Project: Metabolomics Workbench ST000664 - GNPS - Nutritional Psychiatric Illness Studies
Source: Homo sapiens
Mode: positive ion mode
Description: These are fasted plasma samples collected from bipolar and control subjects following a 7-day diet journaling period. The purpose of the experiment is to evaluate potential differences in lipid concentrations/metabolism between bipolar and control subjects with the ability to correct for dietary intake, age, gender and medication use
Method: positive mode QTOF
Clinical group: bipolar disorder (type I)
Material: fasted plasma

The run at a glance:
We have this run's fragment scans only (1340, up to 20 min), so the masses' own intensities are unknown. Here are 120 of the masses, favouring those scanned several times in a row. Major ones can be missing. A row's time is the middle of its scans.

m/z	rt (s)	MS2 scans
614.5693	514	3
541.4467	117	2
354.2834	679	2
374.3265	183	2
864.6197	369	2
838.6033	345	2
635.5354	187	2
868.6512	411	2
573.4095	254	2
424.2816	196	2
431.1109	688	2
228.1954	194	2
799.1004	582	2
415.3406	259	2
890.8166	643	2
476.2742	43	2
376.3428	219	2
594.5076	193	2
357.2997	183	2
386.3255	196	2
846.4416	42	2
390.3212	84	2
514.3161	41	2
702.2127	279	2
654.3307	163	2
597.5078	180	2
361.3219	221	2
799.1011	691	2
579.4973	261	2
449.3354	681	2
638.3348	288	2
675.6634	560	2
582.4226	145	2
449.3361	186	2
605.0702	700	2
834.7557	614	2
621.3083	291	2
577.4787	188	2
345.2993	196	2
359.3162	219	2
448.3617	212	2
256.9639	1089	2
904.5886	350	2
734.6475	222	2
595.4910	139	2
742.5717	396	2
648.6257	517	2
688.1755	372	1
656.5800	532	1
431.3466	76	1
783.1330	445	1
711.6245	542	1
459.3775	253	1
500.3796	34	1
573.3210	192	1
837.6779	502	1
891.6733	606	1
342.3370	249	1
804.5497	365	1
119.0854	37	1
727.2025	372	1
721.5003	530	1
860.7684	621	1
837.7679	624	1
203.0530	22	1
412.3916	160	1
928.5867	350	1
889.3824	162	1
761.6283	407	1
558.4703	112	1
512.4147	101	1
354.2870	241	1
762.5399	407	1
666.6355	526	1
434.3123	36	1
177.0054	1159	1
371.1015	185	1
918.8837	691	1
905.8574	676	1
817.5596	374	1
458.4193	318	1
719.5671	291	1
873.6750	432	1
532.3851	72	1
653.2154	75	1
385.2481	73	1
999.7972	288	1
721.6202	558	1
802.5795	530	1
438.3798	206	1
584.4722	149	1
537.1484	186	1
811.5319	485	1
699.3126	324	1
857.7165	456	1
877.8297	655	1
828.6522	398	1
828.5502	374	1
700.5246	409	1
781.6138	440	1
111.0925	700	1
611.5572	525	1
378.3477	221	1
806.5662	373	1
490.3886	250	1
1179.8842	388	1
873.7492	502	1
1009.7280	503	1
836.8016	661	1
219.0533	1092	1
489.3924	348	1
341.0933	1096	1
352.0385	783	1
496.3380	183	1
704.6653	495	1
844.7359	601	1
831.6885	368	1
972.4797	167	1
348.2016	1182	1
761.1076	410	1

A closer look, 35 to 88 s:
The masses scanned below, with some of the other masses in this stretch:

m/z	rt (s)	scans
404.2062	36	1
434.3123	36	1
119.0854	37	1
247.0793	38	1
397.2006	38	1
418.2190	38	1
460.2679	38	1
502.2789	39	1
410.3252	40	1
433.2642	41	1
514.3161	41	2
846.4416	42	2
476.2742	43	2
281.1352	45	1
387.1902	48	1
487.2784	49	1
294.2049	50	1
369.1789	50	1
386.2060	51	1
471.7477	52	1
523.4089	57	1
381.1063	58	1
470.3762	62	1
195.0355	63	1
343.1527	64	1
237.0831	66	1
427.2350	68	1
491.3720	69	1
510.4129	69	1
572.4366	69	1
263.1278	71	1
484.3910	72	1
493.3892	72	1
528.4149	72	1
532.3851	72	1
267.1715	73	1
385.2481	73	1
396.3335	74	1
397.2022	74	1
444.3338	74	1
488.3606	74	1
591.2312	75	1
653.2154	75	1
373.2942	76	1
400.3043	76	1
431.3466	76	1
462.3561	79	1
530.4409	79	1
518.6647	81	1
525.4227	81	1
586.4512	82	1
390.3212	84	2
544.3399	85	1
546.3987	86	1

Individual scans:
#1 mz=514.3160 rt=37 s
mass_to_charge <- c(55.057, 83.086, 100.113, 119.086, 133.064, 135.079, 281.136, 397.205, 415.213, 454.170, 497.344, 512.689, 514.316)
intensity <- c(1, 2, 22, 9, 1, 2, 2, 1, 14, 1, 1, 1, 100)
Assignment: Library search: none. Formula: undetermined. Low-mass fragments fit 119.086 C9H11+, 100.113 C6H14N+, 83.086 C6H11+.

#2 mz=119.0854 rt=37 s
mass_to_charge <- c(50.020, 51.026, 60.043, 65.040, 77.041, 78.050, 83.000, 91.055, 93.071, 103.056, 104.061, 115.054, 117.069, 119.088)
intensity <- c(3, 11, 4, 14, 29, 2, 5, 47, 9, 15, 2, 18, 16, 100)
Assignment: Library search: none. Formula: undetermined. Precursor loses C2H4 to 91.055. Low-mass fragments fit 93.071 C7H9+, 91.055 C7H7+, 65.040 C5H5+. Commonly read as 91.055 (benzyl or tropylium), though other structures fit.

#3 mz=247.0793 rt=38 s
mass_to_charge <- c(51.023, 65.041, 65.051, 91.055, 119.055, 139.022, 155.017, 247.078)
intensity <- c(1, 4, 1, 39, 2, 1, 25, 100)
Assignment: [M+H]+ of C14H14O2S, probably 1-methyl-4-(4-methylphenyl)sulfonylbenzene, Cc1ccc(S(=O)(=O)c2ccc(C)cc2)cc1. Confidence 0.78. Likely class: Benzene and substituted derivatives.
Fragment ions:
- 91.055 = C7H7+
- 155.017 = C7H7O2S+
- 247.078 = C14H15O2S+ precursor
Structure candidates for C14H14O2S [M+H]+, most likely first:
- 1-methyl-4-(4-methylphenyl)sulfonylbenzene, Cc1ccc(S(=O)(=O)c2ccc(C)cc2)cc1 (0.78)
- other (0.22)

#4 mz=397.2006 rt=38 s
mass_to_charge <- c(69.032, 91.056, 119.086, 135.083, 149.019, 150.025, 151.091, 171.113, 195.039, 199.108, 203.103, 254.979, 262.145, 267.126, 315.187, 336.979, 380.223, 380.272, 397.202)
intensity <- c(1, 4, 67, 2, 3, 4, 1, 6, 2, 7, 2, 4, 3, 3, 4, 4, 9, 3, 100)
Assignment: Ion formula C24H29O5+; adduct and structure open. A better scan would help confirm this. Confidence 0.94.
Fragment ions:
- 119.086 = C9H11+
- 397.202 = C24H29O5+ precursor
Structure candidates for C24H30O6 [M+H-H2O]+, most likely first:
- Dimethyldibenzylidene sorbitol, Cc1ccc(C2OC3COC(c4ccc(C)c(C)c4)OC3C(C(O)CO)O2)cc1C (0.17)
- Cc1ccc(C)c(C2OC3COC(c4cc(C)ccc4C)OC3C(C(O)CO)O2)c1 (0.06)
- other (0.77)

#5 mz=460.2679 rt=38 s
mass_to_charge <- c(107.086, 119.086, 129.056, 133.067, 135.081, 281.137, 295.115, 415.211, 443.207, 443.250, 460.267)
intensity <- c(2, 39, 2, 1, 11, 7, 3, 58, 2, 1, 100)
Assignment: Tentative composition C26H38NO6+. Confidence 0.59.
Fragment ions:
- 119.086 = C9H11+
- 135.081 = C9H11O+
- 281.137 = C15H21O5+
- 415.211 = C24H31O6+
- 460.267 = C26H38NO6+ precursor

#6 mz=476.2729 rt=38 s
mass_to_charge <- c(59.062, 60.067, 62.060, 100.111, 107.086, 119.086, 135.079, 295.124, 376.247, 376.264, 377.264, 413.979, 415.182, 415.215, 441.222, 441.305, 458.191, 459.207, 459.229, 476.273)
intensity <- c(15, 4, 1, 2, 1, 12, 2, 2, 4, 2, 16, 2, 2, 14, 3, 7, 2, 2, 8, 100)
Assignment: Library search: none. Formula: undetermined. Low-mass fragments fit 119.086 C9H11+, 107.086 C8H11+, 100.111 C6H14N+, 62.060 C2H8NO+.

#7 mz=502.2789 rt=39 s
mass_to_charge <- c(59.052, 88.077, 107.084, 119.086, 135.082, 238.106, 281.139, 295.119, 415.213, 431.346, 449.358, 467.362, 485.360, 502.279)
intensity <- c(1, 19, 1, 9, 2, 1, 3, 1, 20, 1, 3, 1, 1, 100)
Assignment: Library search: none. Candidate ion formulas, none certain: C28H40NO7+, score 0.39. Low-mass fragments fit 135.082 C9H11O+, 119.086 C9H11+, 88.077 C4H10NO+.

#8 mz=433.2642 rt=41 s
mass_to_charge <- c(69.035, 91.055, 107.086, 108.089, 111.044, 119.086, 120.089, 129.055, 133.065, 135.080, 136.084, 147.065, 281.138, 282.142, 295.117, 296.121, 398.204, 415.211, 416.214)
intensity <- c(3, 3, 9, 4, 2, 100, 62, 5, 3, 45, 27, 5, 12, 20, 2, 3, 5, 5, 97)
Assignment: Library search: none. Formula: undetermined. Low-mass fragments fit 119.086 C9H11+, 107.086 C8H11+.

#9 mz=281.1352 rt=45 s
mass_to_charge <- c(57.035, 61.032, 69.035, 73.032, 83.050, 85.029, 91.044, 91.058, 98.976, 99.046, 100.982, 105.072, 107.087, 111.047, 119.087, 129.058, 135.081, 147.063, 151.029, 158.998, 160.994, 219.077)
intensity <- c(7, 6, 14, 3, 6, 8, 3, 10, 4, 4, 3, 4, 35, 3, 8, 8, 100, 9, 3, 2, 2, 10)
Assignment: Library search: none. Formula: undetermined. Low-mass fragments fit 119.087 C9H11+, 107.087 C8H11+, 85.029 C4H5O2+, 83.050 C5H7O+.

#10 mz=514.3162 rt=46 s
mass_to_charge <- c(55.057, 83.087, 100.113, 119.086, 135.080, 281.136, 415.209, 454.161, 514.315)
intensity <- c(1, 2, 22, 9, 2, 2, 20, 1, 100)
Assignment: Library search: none. Candidate ion formulas, none certain: C30H44NO6+, score 0.36. Low-mass fragments fit 119.086 C9H11+, 100.113 C6H14N+, 83.087 C6H11+.

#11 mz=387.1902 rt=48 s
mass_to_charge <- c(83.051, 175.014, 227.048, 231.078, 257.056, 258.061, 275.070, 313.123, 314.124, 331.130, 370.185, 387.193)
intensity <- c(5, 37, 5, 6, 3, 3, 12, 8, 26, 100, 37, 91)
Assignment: Tentative composition C21H27N2O5+. Another ion of the same compound would help confirm this. Confidence 0.67.
Fragment ions:
- 231.078 = C12H11N2O3+
- 331.130 = C17H19N2O5+
- 387.193 = C21H27N2O5+ precursor

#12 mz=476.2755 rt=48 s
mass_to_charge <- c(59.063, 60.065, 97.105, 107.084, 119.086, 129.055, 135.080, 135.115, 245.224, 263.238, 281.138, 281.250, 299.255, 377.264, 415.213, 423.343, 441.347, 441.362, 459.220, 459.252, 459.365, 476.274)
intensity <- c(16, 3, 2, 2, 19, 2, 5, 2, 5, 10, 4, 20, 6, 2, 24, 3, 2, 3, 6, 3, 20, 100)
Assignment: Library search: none. Formula: undetermined. Precursor loses NH3 to 459.252. Low-mass fragments fit 119.086 C9H11+.

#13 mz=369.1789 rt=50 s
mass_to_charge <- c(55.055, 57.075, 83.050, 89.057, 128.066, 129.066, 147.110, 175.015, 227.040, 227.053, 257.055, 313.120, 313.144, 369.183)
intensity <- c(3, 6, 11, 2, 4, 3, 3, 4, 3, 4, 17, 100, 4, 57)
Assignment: Tentative composition C21H25N2O4+. Confidence 0.73.
Fragment ions:
- 83.050 = C5H7O+
- 257.055 = C13H9N2O4+
- 313.120 = C17H17N2O4+
- 369.183 = C21H25N2O4+ precursor

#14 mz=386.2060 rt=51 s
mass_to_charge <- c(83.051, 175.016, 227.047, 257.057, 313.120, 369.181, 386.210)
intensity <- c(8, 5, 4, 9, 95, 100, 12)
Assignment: Tentative composition C19H33NO5P+. Confidence 0.57.
Fragment ions:
- 175.016 = C6H8O4P+
- 257.057 = C11H14O5P+
- 313.120 = C15H22O5P+
- 369.181 = C19H30O5P+
- 386.210 = C19H33NO5P+ precursor

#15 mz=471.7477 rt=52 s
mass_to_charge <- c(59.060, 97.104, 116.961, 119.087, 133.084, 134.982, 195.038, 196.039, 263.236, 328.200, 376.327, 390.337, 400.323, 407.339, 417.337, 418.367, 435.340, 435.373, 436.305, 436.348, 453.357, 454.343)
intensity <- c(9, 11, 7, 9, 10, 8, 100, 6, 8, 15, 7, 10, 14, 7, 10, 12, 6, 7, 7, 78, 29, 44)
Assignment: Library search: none. Formula: undetermined. Low-mass fragments fit 119.087 C9H11+, 59.060 C2H7N2+.

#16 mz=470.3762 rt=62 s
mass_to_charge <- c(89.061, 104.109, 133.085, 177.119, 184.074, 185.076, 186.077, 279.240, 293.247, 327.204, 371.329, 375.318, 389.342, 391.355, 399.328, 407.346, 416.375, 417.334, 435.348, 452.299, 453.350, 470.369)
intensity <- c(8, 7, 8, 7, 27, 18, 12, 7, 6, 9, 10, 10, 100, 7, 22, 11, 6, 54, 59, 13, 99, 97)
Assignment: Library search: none. Formula: undetermined. Precursor loses NH3 to 453.350. Low-mass fragments fit 104.109 C5H14NO+, 89.061 C4H9O2+.

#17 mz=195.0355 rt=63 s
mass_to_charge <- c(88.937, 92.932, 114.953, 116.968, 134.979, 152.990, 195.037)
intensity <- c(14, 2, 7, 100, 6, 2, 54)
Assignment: Likely inorganic or metal-containing ion. Confidence 0.80.

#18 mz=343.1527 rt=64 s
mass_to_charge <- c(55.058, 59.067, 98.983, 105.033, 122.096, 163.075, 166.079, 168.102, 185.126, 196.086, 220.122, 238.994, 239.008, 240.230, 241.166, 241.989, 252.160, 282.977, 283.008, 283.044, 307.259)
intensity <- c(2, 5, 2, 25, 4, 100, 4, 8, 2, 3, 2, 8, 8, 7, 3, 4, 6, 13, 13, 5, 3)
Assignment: Likely Di(propylene glycol) dibenzoate, CC(COCC(C)OC(=O)c1ccccc1)OC(=O)c1ccccc1 or a close isomer (C20H22O5, [M+H]+). A better scan would help confirm this. Confidence 0.71.
Fragment ions:
- 105.033 = C7H5O+
- 163.075 = C10H11O2+
Structure candidates for C20H22O5 [M+H]+, most likely first:
- Di(propylene glycol) dibenzoate, CC(COCC(C)OC(=O)c1ccccc1)OC(=O)c1ccccc1 (0.30)
- 2-(2-benzoyloxypropoxy)propyl benzoate, CC(COC(=O)c1ccccc1)OCC(C)OC(=O)c1ccccc1 (0.03)
- 3-(3-benzoyloxypropoxy)propyl benzoate, O=C(OCCCOCCCOC(=O)c1ccccc1)c1ccccc1 (0.03)
- other (0.64)

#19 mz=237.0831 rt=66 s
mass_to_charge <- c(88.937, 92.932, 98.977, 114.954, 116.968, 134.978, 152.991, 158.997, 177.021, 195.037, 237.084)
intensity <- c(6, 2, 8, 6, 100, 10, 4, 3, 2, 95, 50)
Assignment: Likely inorganic or metal-containing ion. Confidence 0.93.

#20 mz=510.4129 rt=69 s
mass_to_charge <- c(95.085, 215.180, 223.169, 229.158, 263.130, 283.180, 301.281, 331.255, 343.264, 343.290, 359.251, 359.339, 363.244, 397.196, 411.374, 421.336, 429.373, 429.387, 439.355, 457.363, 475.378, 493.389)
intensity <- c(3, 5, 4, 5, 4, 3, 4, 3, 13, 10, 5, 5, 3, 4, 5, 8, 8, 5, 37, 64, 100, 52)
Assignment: Ion C30H56NO5+, likely [M+NH4]+ of C30H52O5; structure open. Confidence 0.91.
Fragment ions:
- 215.180 = C16H23+
- 229.158 = C16H21O+
- 263.130 = C15H19O4+
- 429.373 = C29H49O2+
- 439.355 = C30H47O2+
- 475.378 = C30H51O4+
- 493.389 = C30H53O5+

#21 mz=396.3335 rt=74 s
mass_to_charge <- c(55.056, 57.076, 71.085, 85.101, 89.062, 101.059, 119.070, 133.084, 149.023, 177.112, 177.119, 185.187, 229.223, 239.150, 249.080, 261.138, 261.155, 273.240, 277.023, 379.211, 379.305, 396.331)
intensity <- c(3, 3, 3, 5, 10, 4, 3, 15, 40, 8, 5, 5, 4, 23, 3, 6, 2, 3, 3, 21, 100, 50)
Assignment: Ion C20H46NO6+, likely [M+NH4]+ of C20H42O6; structure open. Confidence 0.98. Likely class: Organooxygen compounds.
Fragment ions:
- 85.101 = C6H13+
- 177.112 = C8H17O4+
- 239.150 = C10H23O6+
- 379.305 = C20H43O6+
- 396.331 = C20H46NO6+ precursor
Structure candidates for C20H42O6 [M+NH4]+, most likely first:
- 2-[2-[2-[2-(2-decoxyethoxy)ethoxy]ethoxy]ethoxy]ethanol, CCCCCCCCCCOCCOCCOCCOCCOCCO (0.38)
- CCCCCCC(C)CCOCCOCCOCCOCCOCCO (0.10)
- other (0.52)

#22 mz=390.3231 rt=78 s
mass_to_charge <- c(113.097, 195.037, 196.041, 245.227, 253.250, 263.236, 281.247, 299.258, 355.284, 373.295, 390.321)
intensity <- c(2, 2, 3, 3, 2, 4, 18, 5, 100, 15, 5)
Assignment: Ion C21H44NO5+, likely [M+NH4]+ of C21H40O5; structure open. Confidence 0.99. Likely class: Glycerolipids.
Fragment ions:
- 263.236 = C18H31O+
- 281.247 = C18H33O2+
- 299.258 = C18H35O3+
- 355.284 = C21H39O4+
- 373.295 = C21H41O5+
- 390.321 = C21H44NO5+ precursor

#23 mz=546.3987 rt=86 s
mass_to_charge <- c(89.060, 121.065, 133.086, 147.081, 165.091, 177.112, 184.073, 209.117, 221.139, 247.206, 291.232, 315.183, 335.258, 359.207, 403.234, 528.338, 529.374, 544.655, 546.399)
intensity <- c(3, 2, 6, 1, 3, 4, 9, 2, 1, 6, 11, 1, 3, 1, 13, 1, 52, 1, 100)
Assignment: Ion C29H56NO8+, likely [M+NH4]+ of C29H52O8; structure open. Confidence 0.99. Likely class: Benzene and substituted derivatives.
Fragment ions:
- 121.065 = C8H9O+
- 165.091 = C10H13O2+
- 209.117 = C12H17O3+
- 247.206 = C17H27O+
- 291.232 = C19H31O2+
- 403.234 = C20H35O8+
- 529.374 = C29H53O8+
- 546.399 = C29H56NO8+ precursor
Structure candidates for C29H52O8 [M+NH4]+, most likely first:
- CCCCCCC(C)(C)c1ccc(OCCOCCOCCOCCOCCOCCOCCO)cc1 (0.31)
- CCCCCCCCCc1ccc(OCCOCCOCCOCCOCCOCCOCCO)cc1 (0.15)
- CCC(C)CCC(CC)c1ccc(OCCOCCOCCOCCOCCOCCOCCO)cc1 (0.05)
- CC(C)CCCCCCc1ccc(OCCOCCOCCOCCOCCOCCOCCO)cc1 (0.04)
- other (0.45)

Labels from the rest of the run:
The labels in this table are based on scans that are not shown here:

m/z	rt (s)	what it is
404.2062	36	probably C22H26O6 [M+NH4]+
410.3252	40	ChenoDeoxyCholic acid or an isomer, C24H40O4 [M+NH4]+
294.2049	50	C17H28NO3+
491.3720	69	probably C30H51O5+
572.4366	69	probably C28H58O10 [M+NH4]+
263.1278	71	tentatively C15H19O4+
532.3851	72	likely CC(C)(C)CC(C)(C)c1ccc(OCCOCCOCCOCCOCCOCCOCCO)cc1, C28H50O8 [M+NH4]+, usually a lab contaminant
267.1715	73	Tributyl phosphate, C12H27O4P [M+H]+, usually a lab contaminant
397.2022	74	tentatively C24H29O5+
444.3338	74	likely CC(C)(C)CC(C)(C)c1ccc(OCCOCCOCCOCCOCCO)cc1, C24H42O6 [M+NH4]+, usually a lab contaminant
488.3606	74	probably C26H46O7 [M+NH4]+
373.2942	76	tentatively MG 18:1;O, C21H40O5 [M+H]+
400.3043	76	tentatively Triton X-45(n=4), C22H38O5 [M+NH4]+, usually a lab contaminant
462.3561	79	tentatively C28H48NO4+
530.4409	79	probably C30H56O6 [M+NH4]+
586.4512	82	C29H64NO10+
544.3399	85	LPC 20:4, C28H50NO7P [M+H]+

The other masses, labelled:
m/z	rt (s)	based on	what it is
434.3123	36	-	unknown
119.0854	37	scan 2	unknown
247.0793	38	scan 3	likely 1-methyl-4-(4-methylphenyl)sulfonylbenzene, C14H14O2S [M+H]+, usually a lab contaminant
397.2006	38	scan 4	probably C24H29O5+
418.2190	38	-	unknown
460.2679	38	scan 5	tentatively C26H38NO6+
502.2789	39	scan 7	unknown
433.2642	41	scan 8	unknown
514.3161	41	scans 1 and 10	unknown
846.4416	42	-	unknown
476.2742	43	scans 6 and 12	unknown
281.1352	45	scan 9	unknown
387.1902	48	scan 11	tentatively C21H27N2O5+
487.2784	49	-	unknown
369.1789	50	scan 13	tentatively C21H25N2O4+
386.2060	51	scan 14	tentatively C19H33NO5P+
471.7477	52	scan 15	unknown
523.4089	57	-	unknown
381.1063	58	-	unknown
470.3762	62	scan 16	unknown
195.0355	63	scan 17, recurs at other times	probably an inorganic or metal-containing ion (perhaps background, or a peak's tail)
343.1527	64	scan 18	likely Di(propylene glycol) dibenzoate or an isomer, C20H22O5 [M+H]+, usually a lab contaminant
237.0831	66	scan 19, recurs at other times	probably an inorganic or metal-containing ion (perhaps background, or a peak's tail)
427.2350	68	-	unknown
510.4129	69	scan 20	probably C30H52O5 [M+NH4]+
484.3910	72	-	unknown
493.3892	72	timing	probably [M+H]+ of the molecule that gives 510.4129 (C30H52O5)
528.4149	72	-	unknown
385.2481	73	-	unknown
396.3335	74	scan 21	probably C20H42O6 [M+NH4]+
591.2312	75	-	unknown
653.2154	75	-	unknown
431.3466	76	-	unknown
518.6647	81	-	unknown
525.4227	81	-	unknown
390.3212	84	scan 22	probably C21H40O5 [M+NH4]+
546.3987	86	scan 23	probably C29H52O8 [M+NH4]+, in a PEG-type series, so probably a contaminant

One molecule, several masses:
- At 69 s, 2 masses probably come from one molecule, C30H52O5: 510.4129 [M+NH4]+ and 493.3892 [M+H]+.